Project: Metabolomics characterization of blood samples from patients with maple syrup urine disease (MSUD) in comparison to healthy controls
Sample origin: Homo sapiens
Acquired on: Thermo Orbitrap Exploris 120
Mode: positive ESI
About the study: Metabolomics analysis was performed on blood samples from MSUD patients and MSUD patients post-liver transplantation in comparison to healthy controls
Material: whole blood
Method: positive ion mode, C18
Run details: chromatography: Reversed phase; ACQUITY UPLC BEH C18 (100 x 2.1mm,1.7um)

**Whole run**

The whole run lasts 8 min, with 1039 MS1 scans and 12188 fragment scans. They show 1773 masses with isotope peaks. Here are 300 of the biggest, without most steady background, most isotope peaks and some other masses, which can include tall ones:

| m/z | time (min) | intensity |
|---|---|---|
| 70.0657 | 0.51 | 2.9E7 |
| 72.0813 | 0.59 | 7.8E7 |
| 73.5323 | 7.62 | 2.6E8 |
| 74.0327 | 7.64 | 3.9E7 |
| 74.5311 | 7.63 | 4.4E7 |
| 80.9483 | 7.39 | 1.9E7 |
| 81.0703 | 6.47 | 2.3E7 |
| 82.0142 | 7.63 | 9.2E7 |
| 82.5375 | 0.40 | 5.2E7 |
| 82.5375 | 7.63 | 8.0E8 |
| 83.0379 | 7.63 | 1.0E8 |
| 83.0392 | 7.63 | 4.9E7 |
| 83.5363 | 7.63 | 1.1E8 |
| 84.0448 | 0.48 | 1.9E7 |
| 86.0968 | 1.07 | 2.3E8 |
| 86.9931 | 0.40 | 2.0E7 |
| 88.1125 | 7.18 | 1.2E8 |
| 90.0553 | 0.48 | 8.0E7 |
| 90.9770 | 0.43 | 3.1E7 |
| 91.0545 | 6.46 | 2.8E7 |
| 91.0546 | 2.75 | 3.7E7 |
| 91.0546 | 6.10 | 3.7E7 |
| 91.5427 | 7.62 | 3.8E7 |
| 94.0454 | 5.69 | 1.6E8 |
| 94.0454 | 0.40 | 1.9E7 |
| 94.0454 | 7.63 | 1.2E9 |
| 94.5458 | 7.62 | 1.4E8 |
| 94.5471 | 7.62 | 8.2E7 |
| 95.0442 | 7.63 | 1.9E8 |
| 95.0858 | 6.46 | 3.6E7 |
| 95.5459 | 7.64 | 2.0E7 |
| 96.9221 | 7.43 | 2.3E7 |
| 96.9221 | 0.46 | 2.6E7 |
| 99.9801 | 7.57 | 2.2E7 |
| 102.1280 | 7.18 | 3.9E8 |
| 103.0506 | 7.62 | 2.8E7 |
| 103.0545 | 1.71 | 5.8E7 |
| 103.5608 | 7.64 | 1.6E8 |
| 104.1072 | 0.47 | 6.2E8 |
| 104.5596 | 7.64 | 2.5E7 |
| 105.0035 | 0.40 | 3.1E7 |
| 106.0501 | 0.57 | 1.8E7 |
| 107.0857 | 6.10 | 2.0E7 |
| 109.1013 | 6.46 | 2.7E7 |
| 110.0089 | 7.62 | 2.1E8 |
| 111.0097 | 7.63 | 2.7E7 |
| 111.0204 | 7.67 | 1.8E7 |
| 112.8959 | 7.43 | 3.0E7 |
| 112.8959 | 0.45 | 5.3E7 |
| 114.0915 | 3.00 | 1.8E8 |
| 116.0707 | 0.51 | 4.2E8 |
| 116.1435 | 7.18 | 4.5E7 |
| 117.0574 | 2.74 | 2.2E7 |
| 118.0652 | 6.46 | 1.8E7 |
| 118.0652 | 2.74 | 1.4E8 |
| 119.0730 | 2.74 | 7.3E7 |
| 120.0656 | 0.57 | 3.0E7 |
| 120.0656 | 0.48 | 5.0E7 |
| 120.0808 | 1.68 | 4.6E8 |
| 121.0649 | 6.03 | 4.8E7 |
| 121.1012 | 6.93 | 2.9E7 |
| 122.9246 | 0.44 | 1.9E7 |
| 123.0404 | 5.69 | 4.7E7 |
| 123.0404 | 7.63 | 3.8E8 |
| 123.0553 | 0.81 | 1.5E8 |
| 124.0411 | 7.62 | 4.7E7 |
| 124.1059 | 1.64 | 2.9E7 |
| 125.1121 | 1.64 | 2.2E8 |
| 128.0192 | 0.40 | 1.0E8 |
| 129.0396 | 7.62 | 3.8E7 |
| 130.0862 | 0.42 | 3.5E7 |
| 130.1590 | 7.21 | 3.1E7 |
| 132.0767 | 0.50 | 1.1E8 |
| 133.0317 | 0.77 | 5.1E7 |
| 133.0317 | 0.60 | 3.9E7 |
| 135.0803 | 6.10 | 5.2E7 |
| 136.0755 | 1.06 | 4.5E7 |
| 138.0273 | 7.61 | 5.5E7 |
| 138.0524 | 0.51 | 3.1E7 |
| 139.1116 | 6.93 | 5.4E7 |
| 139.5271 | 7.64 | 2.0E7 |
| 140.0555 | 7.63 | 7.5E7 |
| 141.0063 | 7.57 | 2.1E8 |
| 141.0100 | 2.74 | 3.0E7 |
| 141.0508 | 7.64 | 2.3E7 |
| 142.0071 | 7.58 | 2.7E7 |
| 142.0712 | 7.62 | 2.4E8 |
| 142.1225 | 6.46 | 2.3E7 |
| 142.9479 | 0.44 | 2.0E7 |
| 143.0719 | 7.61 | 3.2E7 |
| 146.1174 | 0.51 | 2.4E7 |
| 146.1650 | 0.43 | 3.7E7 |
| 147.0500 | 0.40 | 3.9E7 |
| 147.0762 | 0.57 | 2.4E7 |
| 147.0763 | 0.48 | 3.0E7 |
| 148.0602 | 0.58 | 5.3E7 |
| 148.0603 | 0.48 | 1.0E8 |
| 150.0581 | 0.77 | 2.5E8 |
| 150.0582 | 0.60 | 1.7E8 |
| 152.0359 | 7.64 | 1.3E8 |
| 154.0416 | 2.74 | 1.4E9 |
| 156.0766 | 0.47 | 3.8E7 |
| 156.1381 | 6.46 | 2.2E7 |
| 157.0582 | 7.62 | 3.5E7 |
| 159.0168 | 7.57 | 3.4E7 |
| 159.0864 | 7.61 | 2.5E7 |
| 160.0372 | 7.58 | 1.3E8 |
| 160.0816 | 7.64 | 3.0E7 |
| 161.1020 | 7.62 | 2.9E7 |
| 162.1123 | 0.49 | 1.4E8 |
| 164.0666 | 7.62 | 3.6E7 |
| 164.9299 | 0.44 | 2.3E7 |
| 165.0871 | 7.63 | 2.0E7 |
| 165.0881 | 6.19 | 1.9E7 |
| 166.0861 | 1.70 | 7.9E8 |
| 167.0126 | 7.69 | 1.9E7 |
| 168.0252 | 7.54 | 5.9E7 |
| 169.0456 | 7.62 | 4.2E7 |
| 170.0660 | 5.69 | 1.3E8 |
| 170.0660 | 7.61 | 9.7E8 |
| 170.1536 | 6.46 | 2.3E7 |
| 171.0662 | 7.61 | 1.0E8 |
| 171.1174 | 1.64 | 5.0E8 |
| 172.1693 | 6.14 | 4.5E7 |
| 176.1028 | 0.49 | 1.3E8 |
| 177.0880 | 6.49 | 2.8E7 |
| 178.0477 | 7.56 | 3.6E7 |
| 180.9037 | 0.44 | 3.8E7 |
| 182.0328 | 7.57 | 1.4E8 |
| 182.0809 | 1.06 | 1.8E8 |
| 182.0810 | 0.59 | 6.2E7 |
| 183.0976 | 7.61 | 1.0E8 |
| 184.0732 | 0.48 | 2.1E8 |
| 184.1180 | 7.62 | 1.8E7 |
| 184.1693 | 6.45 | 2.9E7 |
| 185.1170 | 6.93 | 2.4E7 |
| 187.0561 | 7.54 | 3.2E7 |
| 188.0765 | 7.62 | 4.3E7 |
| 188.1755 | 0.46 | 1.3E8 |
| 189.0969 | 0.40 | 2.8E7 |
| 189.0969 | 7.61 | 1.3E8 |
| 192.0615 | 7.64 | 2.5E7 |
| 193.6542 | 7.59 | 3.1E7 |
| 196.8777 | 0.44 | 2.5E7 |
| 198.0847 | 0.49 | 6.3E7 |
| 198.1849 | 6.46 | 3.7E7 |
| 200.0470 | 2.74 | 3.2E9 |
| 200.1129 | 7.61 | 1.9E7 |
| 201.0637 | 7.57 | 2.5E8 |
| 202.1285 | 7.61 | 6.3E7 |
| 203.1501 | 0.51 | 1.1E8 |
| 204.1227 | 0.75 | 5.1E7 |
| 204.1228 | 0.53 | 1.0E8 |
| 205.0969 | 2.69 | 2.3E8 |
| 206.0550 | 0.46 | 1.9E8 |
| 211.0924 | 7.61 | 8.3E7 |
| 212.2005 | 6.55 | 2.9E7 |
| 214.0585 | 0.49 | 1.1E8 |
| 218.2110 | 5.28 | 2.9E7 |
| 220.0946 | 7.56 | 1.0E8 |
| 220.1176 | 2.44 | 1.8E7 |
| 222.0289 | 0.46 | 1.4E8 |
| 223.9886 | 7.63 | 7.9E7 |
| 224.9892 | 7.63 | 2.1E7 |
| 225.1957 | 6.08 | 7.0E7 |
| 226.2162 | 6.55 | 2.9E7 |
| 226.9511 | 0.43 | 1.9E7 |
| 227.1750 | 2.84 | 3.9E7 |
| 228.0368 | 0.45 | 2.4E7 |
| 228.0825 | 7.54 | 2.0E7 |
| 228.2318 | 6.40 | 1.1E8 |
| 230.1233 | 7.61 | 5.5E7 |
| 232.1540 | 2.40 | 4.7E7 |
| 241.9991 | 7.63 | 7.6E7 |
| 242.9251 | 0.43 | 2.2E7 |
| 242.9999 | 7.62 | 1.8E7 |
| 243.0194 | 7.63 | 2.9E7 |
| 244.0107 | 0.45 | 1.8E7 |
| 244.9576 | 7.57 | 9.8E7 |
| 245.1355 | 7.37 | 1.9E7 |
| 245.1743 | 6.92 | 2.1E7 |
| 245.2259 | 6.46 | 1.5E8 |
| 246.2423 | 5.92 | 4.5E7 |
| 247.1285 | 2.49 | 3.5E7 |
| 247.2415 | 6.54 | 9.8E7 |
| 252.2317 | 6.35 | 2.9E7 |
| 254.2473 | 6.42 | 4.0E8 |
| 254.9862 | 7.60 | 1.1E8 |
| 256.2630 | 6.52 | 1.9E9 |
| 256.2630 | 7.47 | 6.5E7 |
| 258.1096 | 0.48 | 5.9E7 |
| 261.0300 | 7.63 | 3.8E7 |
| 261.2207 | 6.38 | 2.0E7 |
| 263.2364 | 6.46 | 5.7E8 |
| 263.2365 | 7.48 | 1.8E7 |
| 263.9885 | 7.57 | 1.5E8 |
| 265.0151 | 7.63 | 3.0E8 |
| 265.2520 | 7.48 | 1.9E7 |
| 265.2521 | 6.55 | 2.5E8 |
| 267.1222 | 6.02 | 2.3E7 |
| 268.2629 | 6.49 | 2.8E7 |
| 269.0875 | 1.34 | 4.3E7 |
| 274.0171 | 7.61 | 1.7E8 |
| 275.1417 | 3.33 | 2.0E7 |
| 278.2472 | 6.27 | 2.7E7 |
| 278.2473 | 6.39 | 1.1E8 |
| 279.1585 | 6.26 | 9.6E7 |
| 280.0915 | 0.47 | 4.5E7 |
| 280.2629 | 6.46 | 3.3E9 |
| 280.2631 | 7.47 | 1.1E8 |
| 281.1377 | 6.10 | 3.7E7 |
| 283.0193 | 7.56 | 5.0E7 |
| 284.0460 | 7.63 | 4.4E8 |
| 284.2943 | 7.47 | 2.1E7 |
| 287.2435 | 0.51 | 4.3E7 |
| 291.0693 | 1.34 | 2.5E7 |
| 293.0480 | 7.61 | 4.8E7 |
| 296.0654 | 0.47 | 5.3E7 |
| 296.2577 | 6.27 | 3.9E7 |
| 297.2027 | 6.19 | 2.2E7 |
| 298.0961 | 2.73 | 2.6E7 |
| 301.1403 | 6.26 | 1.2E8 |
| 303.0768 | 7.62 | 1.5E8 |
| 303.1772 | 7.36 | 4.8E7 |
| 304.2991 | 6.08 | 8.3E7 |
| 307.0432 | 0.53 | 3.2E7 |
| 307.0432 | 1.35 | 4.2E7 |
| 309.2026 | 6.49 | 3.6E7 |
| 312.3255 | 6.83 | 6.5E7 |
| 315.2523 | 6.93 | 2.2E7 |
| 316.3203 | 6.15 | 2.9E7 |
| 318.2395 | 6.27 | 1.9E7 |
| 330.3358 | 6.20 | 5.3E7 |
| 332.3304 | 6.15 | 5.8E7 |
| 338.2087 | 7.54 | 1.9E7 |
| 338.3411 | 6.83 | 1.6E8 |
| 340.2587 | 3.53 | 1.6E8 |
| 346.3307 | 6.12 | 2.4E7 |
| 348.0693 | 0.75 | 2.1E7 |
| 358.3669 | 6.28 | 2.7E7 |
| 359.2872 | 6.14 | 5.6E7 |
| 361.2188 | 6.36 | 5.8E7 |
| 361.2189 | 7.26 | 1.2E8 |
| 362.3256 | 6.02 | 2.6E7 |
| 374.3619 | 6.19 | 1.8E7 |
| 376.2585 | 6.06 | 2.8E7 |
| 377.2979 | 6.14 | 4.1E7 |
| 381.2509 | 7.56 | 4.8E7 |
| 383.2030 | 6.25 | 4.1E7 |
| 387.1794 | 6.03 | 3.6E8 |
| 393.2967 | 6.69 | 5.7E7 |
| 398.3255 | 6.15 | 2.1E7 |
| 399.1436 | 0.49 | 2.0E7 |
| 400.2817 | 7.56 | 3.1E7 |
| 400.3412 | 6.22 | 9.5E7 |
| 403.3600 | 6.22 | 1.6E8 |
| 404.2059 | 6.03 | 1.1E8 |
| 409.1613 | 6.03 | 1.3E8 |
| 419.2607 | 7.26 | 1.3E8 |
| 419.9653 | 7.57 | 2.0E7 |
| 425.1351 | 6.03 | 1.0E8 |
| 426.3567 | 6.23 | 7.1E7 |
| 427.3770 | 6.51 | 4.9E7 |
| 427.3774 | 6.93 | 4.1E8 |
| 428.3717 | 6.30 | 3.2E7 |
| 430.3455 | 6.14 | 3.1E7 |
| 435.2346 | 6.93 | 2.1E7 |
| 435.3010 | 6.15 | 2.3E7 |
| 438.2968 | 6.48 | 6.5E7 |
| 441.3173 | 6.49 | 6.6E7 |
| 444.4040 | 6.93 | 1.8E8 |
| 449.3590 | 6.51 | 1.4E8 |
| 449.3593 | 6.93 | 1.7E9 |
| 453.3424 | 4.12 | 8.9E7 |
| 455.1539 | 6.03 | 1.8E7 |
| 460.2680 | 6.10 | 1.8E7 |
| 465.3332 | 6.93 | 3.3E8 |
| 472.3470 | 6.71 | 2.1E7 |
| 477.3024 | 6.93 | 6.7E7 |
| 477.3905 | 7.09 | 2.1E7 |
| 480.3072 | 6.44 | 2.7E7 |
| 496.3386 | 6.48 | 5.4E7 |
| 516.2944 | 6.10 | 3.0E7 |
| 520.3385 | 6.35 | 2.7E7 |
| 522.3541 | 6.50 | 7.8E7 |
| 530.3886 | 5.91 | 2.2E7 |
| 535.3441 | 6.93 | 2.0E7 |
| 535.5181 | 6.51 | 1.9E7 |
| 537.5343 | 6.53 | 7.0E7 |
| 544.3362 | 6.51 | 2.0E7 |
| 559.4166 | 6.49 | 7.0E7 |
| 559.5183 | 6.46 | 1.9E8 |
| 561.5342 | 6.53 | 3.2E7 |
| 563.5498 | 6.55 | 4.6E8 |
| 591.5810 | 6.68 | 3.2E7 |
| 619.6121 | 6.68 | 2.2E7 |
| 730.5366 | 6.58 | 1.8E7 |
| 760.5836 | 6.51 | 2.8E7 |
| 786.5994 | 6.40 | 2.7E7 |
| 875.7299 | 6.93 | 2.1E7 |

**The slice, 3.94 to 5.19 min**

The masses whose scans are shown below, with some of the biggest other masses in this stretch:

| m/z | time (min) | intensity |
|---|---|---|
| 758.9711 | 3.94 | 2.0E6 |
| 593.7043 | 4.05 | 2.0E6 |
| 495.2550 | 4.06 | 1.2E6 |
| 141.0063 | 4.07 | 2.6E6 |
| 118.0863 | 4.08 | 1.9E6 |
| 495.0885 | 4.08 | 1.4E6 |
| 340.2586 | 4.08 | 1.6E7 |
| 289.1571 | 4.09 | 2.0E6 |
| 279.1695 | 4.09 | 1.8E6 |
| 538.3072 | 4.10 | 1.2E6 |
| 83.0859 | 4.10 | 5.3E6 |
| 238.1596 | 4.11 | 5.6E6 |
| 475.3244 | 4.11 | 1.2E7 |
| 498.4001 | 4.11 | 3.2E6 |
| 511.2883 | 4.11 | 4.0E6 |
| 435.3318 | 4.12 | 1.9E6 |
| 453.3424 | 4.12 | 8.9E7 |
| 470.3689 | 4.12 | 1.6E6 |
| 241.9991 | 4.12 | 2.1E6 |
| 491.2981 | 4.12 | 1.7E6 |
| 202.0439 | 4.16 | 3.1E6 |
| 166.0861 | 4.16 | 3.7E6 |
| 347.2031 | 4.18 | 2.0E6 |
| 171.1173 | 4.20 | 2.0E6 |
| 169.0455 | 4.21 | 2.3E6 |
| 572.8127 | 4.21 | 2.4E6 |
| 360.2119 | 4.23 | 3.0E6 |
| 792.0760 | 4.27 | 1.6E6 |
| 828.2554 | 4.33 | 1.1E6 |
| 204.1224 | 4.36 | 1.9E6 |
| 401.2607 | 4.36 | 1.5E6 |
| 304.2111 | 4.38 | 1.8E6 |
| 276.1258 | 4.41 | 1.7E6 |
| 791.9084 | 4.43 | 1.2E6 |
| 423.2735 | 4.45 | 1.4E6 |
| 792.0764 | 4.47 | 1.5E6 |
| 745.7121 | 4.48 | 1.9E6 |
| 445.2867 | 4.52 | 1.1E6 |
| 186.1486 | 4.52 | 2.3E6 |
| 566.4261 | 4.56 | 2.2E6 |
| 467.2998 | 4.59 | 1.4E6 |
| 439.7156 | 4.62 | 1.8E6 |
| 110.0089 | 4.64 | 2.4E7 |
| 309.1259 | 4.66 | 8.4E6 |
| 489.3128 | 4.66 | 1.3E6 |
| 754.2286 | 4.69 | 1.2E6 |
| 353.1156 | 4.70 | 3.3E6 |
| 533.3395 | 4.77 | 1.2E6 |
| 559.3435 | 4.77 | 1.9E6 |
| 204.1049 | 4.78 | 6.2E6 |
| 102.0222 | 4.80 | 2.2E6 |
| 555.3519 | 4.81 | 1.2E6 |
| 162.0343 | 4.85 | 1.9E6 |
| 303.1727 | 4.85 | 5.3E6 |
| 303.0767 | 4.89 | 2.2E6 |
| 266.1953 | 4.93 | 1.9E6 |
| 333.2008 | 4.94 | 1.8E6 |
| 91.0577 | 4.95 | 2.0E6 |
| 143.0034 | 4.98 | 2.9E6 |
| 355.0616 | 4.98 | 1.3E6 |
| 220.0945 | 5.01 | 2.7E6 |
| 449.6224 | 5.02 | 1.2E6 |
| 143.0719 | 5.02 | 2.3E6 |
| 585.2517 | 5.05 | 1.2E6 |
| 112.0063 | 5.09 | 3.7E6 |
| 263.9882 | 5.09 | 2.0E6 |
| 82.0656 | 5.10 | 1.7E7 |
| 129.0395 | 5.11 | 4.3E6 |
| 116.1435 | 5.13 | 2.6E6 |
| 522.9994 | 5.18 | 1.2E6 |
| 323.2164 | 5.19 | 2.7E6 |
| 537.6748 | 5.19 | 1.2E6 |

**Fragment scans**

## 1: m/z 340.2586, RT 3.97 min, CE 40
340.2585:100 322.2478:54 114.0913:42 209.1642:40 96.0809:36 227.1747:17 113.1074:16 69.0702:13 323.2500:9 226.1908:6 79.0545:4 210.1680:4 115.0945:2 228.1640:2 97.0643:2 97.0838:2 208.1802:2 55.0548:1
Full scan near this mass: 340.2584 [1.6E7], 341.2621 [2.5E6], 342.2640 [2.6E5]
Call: The ion is C18H34N3O3+. (p = 0.99)

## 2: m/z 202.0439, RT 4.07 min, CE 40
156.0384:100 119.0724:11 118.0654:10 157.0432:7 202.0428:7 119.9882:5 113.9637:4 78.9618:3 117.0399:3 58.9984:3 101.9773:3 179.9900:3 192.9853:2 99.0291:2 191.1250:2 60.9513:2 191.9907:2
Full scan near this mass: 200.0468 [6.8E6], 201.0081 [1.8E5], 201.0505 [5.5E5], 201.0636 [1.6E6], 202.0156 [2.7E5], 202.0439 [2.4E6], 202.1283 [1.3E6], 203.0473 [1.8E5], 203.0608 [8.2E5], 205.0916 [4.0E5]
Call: The ion is C9H11ClNO2+. The selected precursor is its M+2 isotope peak.

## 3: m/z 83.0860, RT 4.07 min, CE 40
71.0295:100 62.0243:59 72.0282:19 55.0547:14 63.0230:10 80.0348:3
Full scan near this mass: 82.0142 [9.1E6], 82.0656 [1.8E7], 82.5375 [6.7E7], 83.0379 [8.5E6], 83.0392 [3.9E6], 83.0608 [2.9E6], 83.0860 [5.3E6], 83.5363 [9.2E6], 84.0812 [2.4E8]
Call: Fragments with one fitting formula: 55.0547 C4H7+. The spectrum may be mixed.

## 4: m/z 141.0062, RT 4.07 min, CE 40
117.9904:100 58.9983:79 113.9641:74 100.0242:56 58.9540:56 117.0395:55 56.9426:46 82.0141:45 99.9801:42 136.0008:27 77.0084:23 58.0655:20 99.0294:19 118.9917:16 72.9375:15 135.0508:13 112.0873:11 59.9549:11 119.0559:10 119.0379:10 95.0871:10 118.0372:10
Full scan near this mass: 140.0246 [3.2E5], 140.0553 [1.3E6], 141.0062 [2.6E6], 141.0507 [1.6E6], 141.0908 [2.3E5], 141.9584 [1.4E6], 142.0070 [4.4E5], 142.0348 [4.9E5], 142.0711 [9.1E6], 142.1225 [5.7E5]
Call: Likely magnesium adduct ion: MgC4H6N2Cl+. (p = 0.73)

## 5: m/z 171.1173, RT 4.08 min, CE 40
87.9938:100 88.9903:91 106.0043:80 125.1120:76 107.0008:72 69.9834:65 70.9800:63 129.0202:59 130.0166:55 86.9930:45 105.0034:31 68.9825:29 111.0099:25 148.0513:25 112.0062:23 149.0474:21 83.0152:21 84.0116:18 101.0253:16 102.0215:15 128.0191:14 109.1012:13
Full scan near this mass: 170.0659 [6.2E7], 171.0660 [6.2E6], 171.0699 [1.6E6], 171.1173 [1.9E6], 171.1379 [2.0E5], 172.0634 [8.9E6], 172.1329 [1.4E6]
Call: Precursor loses CH2O2 to 125.1120. The spectrum may be mixed.

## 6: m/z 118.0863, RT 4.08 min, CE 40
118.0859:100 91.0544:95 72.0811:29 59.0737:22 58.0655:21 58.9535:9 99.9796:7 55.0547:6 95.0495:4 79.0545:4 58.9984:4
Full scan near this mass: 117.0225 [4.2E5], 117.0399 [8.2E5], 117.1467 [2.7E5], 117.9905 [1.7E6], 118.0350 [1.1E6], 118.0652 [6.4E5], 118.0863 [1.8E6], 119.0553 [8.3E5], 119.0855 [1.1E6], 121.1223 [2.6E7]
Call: The ion is C5H12NO2+. The spectrum may be mixed.

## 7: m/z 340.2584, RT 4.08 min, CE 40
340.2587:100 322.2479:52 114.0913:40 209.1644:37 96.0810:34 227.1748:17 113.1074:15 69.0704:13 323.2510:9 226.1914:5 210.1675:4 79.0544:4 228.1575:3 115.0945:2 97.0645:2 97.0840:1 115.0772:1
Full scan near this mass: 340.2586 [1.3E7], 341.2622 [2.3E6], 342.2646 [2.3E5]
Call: The ion is C18H34N3O3+. (p = 0.99) Likely class: Lactams.

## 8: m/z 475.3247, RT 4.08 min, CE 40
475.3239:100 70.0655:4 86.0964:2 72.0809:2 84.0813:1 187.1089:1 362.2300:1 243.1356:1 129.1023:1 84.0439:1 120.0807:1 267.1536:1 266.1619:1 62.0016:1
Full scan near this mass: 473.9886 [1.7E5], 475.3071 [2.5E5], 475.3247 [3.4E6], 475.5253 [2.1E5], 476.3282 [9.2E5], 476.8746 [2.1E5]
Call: [M+Na]+ of C24H44N4O4, probably O=C1CCCCCNC(=O)CCCCCNC(=O)CCCCCNC(=O)CCCCCN1. This ion alone may not settle the call. (p = 0.73)

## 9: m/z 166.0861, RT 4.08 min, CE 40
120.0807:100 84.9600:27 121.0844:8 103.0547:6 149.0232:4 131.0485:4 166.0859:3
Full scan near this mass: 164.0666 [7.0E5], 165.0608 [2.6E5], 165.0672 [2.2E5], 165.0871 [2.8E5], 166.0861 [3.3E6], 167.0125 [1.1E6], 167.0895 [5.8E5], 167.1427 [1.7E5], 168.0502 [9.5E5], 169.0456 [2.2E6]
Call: [M+H]+ of C9H11NO2, probably Phenylalanine, NC(Cc1ccccc1)C(=O)O. (p = 0.83).
Possible structures for C9H11NO2 [M+H]+ (probability): Phenylalanine, NC(Cc1ccccc1)C(=O)O, p=83%; other, p=17%

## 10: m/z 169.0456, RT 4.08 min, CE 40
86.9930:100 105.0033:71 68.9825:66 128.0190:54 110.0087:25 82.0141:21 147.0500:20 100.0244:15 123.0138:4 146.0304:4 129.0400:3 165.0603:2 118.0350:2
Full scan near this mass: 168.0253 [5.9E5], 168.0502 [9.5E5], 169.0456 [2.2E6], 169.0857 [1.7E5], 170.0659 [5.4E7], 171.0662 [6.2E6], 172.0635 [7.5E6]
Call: Likely magnesium adduct ion: MgC5H9N2O3+. (p = 0.87)

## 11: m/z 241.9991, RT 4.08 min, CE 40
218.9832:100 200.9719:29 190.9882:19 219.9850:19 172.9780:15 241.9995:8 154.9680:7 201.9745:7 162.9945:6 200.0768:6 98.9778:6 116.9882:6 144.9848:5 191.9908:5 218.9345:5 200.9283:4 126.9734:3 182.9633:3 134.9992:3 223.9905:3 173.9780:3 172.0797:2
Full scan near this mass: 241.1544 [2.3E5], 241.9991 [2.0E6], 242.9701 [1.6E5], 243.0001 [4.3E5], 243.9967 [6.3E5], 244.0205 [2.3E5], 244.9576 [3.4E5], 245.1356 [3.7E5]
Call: Reads as inorganic or metal-containing ion. (p = 0.80)

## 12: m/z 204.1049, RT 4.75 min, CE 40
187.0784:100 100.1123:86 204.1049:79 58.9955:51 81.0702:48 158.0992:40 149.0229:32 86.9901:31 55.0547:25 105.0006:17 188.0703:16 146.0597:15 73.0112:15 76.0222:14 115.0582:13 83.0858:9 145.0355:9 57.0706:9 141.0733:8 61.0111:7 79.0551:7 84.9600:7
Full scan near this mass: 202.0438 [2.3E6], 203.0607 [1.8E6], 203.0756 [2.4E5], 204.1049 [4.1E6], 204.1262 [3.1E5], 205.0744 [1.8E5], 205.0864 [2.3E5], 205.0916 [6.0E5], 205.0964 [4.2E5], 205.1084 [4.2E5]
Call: Tentatively 2-pentyl-1,3-thiazolidine-4-carboxylic acid, CCCCCC1NC(C(=O)O)CS1 or a related isomer (C9H17NO2S, [M+H]+). (p = 0.51). Likely class: Carboxylic acids and derivatives.
Possible structures for C9H17NO2S [M+H]+ (probability): 2-pentyl-1,3-thiazolidine-4-carboxylic acid, CCCCCC1NC(C(=O)O)CS1, p=41%; 2-pentan-2-yl-1,3-thiazolidine-4-carboxylic acid, CCCC(C)C1NC(C(=O)O)CS1, p=7%; other, p=52%

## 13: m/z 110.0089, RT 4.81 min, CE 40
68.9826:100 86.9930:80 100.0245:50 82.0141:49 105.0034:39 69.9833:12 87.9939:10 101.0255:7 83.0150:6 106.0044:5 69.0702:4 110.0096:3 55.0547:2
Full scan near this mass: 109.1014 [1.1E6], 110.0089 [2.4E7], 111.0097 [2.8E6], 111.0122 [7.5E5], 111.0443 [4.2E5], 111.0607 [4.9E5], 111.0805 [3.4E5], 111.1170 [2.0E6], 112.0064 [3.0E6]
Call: Likely magnesium adduct ion: MgC3H4NO2+. (p = 0.88)

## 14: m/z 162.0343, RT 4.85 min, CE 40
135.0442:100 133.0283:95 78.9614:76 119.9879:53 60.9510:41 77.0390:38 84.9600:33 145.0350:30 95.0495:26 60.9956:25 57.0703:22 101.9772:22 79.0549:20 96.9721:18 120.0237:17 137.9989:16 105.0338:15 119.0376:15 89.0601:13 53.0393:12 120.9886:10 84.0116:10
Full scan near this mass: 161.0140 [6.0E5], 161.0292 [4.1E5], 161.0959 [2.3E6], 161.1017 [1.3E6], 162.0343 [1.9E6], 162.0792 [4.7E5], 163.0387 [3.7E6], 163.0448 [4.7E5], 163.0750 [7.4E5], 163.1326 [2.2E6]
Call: Precursor loses C2H2O to 120.0237, C3H6 to 119.9879. Fragments with one fitting formula: 89.0601 C4H9O2+.

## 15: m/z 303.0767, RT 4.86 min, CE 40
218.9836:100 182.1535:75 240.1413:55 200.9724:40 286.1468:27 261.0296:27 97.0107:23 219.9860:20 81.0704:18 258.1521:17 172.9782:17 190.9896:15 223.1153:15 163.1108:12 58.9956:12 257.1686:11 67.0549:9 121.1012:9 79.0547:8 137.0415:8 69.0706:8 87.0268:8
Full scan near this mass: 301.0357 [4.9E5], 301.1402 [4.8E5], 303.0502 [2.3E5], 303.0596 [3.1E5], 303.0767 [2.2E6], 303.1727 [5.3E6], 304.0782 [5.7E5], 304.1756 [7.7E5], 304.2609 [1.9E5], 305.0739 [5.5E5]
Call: Fragments with one fitting formula: 121.1012 C9H13+, 81.0704 C6H9+, 79.0547 C6H7+. The spectrum may be mixed.

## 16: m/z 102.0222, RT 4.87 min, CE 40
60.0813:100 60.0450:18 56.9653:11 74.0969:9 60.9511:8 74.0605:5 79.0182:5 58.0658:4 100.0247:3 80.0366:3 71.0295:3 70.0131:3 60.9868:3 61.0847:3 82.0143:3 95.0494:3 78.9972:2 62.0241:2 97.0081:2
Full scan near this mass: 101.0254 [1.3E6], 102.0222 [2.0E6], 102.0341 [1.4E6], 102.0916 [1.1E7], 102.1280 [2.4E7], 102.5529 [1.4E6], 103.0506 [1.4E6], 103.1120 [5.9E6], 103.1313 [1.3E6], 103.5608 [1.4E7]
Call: No annotation. The spectrum may be mixed.

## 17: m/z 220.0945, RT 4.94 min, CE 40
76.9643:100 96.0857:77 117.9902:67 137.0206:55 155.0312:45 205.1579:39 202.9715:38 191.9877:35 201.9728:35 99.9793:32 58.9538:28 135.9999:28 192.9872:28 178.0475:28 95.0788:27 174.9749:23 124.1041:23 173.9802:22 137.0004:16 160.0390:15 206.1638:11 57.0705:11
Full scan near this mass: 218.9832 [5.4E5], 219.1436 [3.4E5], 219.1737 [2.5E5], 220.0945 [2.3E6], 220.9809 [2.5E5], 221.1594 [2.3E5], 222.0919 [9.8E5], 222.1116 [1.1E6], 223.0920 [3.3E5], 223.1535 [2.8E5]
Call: Precursor loses C3H6 to 178.0475. Fragments with one fitting formula: 57.0705 C4H9+.

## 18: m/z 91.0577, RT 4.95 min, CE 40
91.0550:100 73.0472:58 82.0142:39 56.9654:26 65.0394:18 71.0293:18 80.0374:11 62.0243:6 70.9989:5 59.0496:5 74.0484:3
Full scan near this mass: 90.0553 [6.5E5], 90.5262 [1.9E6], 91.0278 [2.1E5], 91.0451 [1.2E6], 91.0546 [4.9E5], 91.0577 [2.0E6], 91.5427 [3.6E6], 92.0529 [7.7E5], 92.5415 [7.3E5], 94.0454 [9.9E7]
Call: Precursor loses H2O to 73.0472. The spectrum may be mixed.

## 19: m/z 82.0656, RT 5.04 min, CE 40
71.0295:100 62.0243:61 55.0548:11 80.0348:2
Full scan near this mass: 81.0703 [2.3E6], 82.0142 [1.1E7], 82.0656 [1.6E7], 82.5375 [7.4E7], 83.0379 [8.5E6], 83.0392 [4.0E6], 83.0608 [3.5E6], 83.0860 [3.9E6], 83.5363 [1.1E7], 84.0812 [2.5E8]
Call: Fragments with one fitting formula: 55.0548 C4H7+. The spectrum may be mixed.

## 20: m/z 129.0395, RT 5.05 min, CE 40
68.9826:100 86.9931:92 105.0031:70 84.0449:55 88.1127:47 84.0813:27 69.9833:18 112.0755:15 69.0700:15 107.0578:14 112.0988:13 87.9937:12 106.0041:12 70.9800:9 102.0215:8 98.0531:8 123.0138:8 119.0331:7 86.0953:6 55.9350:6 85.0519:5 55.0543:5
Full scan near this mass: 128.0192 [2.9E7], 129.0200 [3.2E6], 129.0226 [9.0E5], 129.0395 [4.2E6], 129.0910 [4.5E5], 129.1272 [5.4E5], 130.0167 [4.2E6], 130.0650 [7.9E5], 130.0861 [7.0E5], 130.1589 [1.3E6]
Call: Likely magnesium adduct ion: MgC4H9O3+. (p = 0.91) The spectrum may be mixed.

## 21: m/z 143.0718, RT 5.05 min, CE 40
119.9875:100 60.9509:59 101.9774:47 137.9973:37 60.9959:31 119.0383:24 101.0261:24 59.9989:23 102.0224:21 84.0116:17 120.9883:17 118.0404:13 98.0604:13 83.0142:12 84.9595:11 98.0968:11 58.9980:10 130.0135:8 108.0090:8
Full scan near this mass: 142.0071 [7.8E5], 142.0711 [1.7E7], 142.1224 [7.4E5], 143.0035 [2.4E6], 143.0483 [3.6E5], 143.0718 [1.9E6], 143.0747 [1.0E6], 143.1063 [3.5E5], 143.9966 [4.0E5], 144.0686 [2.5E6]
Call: Unassigned. The spectrum may be mixed.

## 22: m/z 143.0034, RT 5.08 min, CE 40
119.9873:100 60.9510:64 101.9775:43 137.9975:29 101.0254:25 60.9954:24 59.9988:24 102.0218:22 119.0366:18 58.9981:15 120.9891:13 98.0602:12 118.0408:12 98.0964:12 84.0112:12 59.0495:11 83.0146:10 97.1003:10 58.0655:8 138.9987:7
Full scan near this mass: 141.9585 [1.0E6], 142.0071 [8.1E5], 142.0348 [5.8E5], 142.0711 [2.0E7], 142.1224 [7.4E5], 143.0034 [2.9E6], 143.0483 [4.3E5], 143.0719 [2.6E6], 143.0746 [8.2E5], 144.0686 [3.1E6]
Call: No confident match or formula. The spectrum may be mixed.

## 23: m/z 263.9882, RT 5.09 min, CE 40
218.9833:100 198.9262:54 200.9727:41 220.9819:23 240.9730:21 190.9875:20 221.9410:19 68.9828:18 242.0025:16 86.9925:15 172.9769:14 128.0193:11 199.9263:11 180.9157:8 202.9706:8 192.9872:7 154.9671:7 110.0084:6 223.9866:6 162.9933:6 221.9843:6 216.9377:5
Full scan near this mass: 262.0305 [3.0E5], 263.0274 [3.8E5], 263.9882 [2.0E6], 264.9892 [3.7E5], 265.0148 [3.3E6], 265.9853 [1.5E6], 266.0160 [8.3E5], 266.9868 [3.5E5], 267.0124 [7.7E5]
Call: Reads as inorganic or metal-containing ion. (p = 0.80)

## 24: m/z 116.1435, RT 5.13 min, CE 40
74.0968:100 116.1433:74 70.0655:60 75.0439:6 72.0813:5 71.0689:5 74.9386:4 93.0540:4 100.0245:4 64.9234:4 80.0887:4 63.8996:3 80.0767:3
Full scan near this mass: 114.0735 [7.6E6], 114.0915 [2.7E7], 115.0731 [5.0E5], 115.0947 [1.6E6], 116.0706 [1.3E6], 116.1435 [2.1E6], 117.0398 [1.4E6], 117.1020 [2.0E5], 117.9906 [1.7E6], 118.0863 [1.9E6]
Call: C7H18N+; most likely C7H17N as [M+H]+. No structure assigned. (p = 0.87)

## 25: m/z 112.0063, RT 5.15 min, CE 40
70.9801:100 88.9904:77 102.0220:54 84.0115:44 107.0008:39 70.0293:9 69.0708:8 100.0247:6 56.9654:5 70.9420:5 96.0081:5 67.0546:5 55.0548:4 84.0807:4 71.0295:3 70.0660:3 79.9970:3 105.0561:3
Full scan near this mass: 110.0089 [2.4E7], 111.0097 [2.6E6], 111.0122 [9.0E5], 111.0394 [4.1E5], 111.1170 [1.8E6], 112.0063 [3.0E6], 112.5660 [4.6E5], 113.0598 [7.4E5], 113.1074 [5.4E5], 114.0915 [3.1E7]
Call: Likely calcium adduct ion: CaC3H6NO+. (p = 0.65)

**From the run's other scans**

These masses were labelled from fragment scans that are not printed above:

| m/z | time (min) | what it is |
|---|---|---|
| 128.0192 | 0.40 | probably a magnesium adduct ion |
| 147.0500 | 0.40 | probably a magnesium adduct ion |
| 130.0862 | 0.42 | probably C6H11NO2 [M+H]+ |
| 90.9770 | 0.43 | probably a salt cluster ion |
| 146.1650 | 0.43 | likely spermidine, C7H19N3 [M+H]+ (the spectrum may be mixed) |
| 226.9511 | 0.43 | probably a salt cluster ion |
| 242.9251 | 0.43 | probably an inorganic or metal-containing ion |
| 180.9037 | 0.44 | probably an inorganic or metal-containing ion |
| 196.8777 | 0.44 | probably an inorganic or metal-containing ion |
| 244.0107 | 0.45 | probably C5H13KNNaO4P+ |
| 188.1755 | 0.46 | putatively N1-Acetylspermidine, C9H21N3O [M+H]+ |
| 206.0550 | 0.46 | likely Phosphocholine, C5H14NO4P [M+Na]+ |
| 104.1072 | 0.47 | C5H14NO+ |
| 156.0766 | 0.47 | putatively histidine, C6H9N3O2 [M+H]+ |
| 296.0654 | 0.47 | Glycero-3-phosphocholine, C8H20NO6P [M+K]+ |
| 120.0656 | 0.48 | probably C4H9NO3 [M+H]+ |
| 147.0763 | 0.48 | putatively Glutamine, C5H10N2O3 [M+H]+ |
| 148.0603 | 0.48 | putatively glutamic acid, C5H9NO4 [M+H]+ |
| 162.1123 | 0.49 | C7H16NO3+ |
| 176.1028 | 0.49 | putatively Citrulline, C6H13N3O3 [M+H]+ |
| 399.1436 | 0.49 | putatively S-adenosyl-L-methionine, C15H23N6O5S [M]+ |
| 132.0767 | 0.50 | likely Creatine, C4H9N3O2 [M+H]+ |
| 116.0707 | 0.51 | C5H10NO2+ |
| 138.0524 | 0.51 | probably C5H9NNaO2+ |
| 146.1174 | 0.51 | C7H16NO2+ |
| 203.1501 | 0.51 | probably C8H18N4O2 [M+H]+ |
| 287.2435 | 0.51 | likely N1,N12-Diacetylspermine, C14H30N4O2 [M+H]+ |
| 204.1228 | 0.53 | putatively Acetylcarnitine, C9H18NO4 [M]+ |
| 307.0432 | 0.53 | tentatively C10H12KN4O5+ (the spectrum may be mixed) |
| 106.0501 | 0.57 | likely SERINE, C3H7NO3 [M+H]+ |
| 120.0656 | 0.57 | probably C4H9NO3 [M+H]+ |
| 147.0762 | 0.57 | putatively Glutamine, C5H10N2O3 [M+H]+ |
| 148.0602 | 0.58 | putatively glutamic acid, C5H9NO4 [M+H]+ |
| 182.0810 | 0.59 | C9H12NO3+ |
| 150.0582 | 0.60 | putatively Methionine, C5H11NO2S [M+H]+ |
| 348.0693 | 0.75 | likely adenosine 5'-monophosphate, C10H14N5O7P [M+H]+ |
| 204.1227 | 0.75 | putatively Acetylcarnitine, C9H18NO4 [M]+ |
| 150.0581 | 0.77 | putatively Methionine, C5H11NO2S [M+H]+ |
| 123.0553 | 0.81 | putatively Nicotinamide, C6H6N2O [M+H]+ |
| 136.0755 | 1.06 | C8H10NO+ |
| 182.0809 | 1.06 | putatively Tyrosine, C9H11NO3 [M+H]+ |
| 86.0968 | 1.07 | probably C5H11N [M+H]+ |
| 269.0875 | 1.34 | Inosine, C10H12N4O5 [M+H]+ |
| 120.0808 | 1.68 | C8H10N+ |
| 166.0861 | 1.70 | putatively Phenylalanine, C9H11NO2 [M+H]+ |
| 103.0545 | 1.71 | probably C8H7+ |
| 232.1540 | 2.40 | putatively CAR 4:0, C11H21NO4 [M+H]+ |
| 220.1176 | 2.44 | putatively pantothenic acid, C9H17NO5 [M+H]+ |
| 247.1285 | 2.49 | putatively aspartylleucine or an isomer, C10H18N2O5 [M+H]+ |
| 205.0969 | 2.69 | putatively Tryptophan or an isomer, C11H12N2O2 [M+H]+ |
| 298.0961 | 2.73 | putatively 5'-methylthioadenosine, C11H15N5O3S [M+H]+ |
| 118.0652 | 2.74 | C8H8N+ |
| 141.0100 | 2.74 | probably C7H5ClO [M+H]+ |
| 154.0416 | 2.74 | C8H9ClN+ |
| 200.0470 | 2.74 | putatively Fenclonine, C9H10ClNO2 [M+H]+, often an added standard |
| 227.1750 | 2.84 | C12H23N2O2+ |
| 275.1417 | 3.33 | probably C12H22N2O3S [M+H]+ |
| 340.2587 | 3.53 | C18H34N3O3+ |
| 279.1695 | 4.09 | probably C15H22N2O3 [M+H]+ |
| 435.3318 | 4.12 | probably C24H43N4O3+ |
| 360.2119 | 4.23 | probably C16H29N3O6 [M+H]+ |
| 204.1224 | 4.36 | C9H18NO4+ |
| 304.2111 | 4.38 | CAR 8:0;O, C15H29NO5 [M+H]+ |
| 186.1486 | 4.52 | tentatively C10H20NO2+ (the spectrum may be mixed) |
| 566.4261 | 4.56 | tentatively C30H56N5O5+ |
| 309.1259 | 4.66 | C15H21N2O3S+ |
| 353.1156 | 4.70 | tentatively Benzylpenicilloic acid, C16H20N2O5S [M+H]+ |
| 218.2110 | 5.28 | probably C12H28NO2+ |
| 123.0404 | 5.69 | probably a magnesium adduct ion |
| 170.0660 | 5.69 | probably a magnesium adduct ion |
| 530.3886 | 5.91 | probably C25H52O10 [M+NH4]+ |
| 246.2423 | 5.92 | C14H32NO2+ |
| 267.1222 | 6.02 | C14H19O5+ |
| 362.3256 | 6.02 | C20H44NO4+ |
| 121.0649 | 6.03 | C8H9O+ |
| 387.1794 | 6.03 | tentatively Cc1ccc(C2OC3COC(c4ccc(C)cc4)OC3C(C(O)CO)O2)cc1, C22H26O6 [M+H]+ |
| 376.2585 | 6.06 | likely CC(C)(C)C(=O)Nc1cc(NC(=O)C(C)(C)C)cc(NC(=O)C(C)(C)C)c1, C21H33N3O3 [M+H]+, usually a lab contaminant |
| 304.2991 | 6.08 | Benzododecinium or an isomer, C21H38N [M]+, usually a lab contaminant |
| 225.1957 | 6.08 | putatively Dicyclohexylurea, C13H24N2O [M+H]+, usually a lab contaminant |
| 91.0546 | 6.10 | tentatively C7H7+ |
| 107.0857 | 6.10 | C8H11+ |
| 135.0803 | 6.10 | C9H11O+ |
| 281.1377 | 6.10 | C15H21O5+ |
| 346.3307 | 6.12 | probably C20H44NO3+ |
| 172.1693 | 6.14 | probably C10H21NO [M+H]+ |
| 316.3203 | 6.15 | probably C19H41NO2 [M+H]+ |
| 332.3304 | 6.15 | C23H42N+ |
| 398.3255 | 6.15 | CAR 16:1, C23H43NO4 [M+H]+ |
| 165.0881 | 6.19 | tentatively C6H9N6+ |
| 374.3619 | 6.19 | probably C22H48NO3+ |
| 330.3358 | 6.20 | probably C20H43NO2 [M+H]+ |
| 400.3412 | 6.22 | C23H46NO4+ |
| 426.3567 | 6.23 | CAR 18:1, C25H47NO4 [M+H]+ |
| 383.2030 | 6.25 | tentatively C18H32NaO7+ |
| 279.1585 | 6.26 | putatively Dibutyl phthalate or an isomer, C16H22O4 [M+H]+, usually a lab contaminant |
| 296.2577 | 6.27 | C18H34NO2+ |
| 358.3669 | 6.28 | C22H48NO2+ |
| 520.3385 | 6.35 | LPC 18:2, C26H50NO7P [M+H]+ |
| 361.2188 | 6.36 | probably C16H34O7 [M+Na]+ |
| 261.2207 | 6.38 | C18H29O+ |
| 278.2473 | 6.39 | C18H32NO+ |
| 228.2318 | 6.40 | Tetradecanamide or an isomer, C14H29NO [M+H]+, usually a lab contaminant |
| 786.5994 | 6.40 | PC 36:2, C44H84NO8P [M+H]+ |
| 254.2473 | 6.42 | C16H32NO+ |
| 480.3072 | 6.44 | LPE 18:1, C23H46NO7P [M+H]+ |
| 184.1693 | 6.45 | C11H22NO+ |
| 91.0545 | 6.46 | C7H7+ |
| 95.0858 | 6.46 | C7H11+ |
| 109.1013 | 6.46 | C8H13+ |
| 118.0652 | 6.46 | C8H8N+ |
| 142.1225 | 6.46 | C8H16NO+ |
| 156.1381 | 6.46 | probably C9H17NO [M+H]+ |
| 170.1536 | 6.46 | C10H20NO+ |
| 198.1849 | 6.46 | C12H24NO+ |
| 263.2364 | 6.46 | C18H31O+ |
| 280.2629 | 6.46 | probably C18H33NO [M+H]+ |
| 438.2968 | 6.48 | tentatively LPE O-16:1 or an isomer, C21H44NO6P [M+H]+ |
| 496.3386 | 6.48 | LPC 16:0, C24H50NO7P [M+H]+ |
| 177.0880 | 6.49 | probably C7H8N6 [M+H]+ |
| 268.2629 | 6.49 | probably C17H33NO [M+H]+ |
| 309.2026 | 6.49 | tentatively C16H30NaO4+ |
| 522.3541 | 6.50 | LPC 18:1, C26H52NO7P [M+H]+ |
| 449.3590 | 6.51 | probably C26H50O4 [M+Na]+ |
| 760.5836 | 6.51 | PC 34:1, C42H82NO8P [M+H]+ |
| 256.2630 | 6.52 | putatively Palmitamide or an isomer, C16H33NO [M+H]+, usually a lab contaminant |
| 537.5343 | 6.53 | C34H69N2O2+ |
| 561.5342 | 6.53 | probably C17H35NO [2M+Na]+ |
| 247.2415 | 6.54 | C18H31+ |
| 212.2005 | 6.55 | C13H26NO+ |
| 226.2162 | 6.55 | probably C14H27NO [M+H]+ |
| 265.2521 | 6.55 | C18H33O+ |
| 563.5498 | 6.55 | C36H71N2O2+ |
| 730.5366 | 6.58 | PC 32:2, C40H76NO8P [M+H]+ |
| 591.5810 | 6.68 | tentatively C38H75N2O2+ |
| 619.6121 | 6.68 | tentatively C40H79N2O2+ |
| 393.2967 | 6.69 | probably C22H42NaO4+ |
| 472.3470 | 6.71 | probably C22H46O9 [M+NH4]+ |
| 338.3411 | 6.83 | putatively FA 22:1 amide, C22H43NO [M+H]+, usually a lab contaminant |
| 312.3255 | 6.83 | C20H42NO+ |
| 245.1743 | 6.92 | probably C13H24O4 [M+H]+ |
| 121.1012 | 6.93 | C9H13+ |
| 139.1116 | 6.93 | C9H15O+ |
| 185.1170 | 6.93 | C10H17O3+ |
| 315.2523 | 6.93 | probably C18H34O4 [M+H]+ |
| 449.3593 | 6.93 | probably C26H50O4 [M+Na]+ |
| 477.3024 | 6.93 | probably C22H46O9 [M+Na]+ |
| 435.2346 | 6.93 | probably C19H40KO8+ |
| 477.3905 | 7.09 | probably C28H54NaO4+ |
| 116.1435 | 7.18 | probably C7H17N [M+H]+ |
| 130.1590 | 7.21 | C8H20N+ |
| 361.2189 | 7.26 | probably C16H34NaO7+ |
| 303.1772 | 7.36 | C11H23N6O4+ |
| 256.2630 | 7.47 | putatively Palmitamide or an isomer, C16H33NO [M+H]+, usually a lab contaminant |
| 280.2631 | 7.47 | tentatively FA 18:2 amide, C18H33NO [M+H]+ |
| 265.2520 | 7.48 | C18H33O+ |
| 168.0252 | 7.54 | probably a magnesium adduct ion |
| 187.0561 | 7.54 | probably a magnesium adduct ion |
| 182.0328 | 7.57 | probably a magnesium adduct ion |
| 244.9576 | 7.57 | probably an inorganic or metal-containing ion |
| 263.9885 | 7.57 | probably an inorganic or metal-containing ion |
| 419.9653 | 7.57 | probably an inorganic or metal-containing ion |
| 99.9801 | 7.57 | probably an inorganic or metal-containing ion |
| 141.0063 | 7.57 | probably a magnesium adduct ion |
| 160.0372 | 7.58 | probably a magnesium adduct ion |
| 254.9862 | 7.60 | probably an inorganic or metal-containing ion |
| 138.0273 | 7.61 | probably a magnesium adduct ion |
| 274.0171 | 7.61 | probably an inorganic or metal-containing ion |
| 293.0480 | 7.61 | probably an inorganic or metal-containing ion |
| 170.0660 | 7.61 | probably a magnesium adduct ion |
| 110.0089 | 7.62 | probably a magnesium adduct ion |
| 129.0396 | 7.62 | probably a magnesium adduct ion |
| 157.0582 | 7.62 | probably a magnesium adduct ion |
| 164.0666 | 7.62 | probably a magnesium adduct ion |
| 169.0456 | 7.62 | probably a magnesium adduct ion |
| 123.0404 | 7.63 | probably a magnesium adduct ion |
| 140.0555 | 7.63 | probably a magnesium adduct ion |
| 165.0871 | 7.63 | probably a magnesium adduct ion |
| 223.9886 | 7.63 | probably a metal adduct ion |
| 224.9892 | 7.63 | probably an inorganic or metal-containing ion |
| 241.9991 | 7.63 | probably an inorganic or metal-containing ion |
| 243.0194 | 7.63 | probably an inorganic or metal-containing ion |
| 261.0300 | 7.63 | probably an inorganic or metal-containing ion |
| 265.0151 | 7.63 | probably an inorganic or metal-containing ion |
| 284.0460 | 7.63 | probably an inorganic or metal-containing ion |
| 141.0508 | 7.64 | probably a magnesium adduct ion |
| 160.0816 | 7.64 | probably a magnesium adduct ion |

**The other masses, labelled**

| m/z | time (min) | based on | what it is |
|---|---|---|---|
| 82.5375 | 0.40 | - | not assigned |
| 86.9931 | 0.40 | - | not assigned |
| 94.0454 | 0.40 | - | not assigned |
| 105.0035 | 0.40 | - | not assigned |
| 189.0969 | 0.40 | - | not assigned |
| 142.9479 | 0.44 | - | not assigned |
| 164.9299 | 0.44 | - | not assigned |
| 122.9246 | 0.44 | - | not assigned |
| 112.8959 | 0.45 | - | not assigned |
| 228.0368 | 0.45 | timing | probably [M+2Na-H]+ of the molecule that gives 206.0550 (likely Phosphocholine) |
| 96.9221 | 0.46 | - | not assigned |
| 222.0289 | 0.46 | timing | probably [M+K]+ of the molecule that gives 206.0550 (likely Phosphocholine) |
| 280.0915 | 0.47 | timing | probably [M+Na]+ of the molecule that gives 296.0654 (Glycero-3-phosphocholine) |
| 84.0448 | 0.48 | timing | probably [M+H-2H2O]+ of the molecule that gives 120.0656 (C4H9NO3) |
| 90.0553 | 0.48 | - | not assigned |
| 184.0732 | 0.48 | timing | probably [M+H]+ of the molecule that gives 206.0550 (likely Phosphocholine) |
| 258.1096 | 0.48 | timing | probably [M+H]+ of the molecule that gives 296.0654 (Glycero-3-phosphocholine) |
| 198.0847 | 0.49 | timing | probably [M+Na]+ of the molecule that gives 176.1028 (putatively Citrulline) |
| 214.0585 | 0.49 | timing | probably [M+K]+ of the molecule that gives 176.1028 (putatively Citrulline) |
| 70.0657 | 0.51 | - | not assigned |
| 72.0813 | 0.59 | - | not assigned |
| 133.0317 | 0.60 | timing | probably [M+H-NH3]+ of the molecule that gives 150.0582 (putatively Methionine) |
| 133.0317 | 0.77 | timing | probably [M+H-NH3]+ of the molecule that gives 150.0581 (putatively Methionine) |
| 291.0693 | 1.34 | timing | probably [M+Na]+ of the molecule that gives 269.0875 (Inosine) |
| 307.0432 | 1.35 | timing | probably [M+K]+ of the molecule that gives 269.0875 (Inosine) |
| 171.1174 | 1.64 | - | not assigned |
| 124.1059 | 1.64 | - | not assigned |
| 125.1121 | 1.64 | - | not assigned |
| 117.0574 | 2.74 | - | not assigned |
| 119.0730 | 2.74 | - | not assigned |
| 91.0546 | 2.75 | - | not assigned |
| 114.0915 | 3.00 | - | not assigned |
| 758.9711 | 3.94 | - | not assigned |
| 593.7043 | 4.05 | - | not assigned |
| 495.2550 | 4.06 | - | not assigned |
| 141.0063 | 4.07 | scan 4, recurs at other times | probably a magnesium adduct ion (perhaps background, or a peak's tail) |
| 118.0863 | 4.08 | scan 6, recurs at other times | probably C5H12NO2+ (the spectrum may be mixed) (perhaps background, or a peak's tail) |
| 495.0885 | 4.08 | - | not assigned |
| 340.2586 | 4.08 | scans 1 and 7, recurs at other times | C18H34N3O3+ (perhaps background, or a peak's tail) |
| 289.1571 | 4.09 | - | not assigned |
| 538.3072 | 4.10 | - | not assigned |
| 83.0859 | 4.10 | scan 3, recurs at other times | not assigned (perhaps background, or a peak's tail) |
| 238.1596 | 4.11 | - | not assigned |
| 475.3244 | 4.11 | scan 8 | likely O=C1CCCCCNC(=O)CCCCCNC(=O)CCCCCNC(=O)CCCCCN1, C24H44N4O4 [M+Na]+, usually a lab contaminant |
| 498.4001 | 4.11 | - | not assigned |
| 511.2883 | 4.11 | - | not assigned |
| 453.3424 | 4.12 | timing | probably [M+H]+ of the molecule that gives 475.3244 (likely O=C1CCCCCNC(=O)CCCCCNC(=O)CCCCCNC(=O)CCCCCN1), usually a lab contaminant |
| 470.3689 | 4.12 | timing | probably [M+NH4]+ of the molecule that gives 475.3244 (likely O=C1CCCCCNC(=O)CCCCCNC(=O)CCCCCNC(=O)CCCCCN1), usually a lab contaminant |
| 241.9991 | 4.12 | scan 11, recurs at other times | probably an inorganic or metal-containing ion (perhaps background, or a peak's tail) |
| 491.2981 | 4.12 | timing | probably [M+K]+ of the molecule that gives 475.3244 (likely O=C1CCCCCNC(=O)CCCCCNC(=O)CCCCCNC(=O)CCCCCN1), usually a lab contaminant |
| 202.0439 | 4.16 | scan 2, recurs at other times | perhaps an isotope peak of C9H11ClNO2+ (perhaps background, or a peak's tail) |
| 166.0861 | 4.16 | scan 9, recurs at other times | likely Phenylalanine, C9H11NO2 [M+H]+ (perhaps background, or a peak's tail) |
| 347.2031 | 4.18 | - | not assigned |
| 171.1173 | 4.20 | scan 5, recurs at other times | not assigned (perhaps background, or a peak's tail) |
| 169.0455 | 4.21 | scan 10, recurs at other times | probably a magnesium adduct ion (perhaps background, or a peak's tail) |
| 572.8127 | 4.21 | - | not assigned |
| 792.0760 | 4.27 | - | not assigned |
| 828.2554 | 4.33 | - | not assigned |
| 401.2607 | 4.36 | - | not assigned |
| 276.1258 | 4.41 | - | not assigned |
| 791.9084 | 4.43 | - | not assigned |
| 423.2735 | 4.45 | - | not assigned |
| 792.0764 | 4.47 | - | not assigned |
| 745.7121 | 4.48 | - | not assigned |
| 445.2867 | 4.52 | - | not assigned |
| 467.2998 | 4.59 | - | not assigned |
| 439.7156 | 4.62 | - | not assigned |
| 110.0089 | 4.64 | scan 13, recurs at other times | probably a magnesium adduct ion (perhaps background, or a peak's tail) |
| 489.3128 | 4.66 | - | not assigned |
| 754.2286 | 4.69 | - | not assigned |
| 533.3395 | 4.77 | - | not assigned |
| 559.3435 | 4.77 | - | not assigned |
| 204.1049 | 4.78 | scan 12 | tentatively 2-pentyl-1,3-thiazolidine-4-carboxylic acid or an isomer, C9H17NO2S [M+H]+ |
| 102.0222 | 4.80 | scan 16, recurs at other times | not assigned (perhaps background, or a peak's tail) |
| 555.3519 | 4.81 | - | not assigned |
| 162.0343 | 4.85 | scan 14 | not assigned |
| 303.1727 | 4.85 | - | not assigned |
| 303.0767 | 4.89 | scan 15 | not assigned |
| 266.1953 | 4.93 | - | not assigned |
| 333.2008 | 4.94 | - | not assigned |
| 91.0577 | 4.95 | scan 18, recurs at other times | not assigned (perhaps background, or a peak's tail) |
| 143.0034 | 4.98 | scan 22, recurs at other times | not assigned (perhaps background, or a peak's tail) |
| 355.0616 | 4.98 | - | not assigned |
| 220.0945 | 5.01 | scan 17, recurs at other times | not assigned (perhaps background, or a peak's tail) |
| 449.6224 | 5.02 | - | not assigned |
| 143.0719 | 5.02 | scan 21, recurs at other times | not assigned (perhaps background, or a peak's tail) |
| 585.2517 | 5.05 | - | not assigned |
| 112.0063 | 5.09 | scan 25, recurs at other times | probably a calcium adduct ion (perhaps background, or a peak's tail) |
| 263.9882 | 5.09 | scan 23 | probably an inorganic or metal-containing ion |
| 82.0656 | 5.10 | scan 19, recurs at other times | not assigned (perhaps background, or a peak's tail) |
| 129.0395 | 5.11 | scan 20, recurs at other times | probably a magnesium adduct ion (perhaps background, or a peak's tail) |
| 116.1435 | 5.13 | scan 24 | probably C7H17N [M+H]+ |
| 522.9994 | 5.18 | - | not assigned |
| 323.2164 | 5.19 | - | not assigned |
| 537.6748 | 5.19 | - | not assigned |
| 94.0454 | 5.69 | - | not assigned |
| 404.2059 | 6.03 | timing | probably [M+NH4]+ of the molecule that gives 387.1794 (C22H26O6) |
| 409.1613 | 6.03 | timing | probably [M+Na]+ of the molecule that gives 387.1794 (C22H26O6) |
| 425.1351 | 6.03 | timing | probably [M+K]+ of the molecule that gives 387.1794 (C22H26O6) |
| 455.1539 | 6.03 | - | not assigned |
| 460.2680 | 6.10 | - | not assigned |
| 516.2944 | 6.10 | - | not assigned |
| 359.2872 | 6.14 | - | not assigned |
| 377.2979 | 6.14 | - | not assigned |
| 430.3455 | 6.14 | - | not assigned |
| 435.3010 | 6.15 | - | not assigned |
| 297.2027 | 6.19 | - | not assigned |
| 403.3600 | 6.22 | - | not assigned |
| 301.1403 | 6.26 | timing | probably [M+Na]+ of the molecule that gives 279.1585 (putatively Dibutyl phthalate or an isomer), usually a lab contaminant |
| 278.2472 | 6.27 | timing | probably [M+H-H2O]+ of the molecule that gives 296.2577 (C18H33NO2) |
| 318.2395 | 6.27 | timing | probably [M+Na]+ of the molecule that gives 296.2577 (C18H33NO2) |
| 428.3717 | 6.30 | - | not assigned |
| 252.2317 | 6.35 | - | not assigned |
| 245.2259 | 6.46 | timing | probably [M+H-H2O]+ of the molecule that gives 263.2364 (C18H30O) |
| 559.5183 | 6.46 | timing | probably [2M+H]+ of the molecule that gives 280.2629 (C18H33NO) |
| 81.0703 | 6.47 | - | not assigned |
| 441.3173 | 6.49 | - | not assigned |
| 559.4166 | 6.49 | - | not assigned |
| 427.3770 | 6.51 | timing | probably [M+H]+ of the molecule that gives 449.3590 (C26H50O4) |
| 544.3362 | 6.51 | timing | probably [M+Na]+ of the molecule that gives 522.3541 (LPC 18:1) |
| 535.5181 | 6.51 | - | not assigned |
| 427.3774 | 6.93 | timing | probably [M+H]+ of the molecule that gives 449.3593 (C26H50O4) |
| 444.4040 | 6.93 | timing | probably [M+NH4]+ of the molecule that gives 449.3593 (C26H50O4) |
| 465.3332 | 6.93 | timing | probably [M+K]+ of the molecule that gives 449.3593 (C26H50O4) |
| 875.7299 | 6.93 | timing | probably [2M+Na]+ of the molecule that gives 449.3593 (C26H50O4) |
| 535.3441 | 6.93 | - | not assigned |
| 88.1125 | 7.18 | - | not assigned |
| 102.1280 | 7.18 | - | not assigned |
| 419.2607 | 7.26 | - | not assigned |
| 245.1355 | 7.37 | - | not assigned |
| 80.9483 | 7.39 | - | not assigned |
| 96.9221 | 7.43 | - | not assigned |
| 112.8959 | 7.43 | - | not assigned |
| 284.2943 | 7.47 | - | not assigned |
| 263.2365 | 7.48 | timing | probably [M+H-NH3]+ of the molecule that gives 280.2631 (tentatively FA 18:2 amide) |
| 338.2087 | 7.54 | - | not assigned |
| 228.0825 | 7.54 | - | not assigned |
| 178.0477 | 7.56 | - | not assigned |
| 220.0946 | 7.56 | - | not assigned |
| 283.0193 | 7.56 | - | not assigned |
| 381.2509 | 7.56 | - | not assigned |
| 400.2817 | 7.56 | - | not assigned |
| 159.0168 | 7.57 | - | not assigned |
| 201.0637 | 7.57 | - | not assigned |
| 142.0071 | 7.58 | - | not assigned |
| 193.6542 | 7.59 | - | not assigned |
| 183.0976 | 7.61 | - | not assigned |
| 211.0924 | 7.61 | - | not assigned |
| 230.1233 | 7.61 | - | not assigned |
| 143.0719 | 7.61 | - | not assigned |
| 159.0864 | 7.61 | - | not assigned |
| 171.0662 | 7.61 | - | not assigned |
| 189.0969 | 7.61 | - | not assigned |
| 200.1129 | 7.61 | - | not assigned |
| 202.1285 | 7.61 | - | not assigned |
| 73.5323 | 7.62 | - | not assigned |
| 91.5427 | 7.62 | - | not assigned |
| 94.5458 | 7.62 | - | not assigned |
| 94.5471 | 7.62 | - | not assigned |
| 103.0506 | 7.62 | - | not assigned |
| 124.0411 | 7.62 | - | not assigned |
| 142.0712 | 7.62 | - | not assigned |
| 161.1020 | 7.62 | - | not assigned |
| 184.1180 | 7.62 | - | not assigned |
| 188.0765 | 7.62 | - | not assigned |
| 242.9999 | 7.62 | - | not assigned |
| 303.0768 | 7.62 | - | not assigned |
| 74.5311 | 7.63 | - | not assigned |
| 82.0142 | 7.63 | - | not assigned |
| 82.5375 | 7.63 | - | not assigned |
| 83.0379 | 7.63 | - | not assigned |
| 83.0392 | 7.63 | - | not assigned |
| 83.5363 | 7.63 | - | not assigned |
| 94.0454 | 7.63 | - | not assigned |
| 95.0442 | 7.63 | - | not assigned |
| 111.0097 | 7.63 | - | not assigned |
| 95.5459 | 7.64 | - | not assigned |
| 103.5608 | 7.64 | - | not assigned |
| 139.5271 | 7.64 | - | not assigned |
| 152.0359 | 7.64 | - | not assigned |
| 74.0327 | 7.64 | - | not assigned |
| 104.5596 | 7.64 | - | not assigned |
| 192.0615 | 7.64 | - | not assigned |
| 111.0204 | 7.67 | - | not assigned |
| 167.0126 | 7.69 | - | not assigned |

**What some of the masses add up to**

- At 0.46 min, 4 masses probably come from one molecule, likely Phosphocholine (C5H14NO4P): 206.0550 [M+Na]+, 184.0732 [M+H]+, 222.0289 [M+K]+ and 228.0368 [M+2Na-H]+.
- At 0.47 min, 3 masses probably come from one molecule, Glycero-3-phosphocholine (C8H20NO6P): 296.0654 [M+K]+, 258.1096 [M+H]+ and 280.0915 [M+Na]+.
- At 0.48 min, 2 masses probably come from one molecule, C4H9NO3: 120.0656 [M+H]+ and 84.0448 [M+H-2H2O]+.
- At 0.49 min, 3 masses probably come from one molecule, putatively Citrulline (C6H13N3O3): 176.1028 [M+H]+, 198.0847 [M+Na]+ and 214.0585 [M+K]+.
- At 0.60 min, 2 masses probably come from one molecule, putatively Methionine (C5H11NO2S): 150.0582 [M+H]+ and 133.0317 [M+H-NH3]+.
- At 0.77 min, 2 masses probably come from one molecule, putatively Methionine (C5H11NO2S): 150.0581 [M+H]+ and 133.0317 [M+H-NH3]+.
- At 1.34 min, 3 masses probably come from one molecule, Inosine (C10H12N4O5): 269.0875 [M+H]+, 291.0693 [M+Na]+ and 307.0432 [M+K]+.
- At 4.11 min, 4 masses probably come from one molecule, likely O=C1CCCCCNC(=O)CCCCCNC(=O)CCCCCNC(=O)CCCCCN1 (C24H44N4O4), usually a lab contaminant: 475.3244 [M+Na]+, 453.3424 [M+H]+, 470.3689 [M+NH4]+ and 491.2981 [M+K]+.
- At 6.03 min, 4 masses probably come from one molecule, tentatively Cc1ccc(C2OC3COC(c4ccc(C)cc4)OC3C(C(O)CO)O2)cc1 (C22H26O6): 387.1794 [M+H]+, 409.1613 [M+Na]+, 404.2059 [M+NH4]+ and 425.1351 [M+K]+.
- At 6.26 min, 2 masses probably come from one molecule, putatively Dibutyl phthalate or an isomer (C16H22O4), usually a lab contaminant: 279.1585 [M+H]+ and 301.1403 [M+Na]+.
- At 6.27 min, 3 masses probably come from one molecule, C18H33NO2: 296.2577 [M+H]+, 318.2395 [M+Na]+ and 278.2472 [M+H-H2O]+.
- At 6.46 min, 2 masses probably come from one molecule, C18H33NO: 280.2629 [M+H]+ and 559.5183 [2M+H]+.
- At 6.46 min, 2 masses probably come from one molecule, C18H30O: 263.2364 [M+H]+ and 245.2259 [M+H-H2O]+.
- At 6.50 min, 2 masses probably come from one molecule, LPC 18:1 (C26H52NO7P): 522.3541 [M+H]+ and 544.3362 [M+Na]+.
- At 6.51 min, 2 masses probably come from one molecule, C26H50O4: 449.3590 [M+Na]+ and 427.3770 [M+H]+.
- At 6.93 min, 5 masses probably come from one molecule, C26H50O4: 449.3593 [M+Na]+, 427.3774 [M+H]+, 444.4040 [M+NH4]+, 465.3332 [M+K]+ and 875.7299 [2M+Na]+.
- At 7.47 min, 2 masses probably come from one molecule, tentatively FA 18:2 amide (C18H33NO): 280.2631 [M+H]+ and 263.2365 [M+H-NH3]+.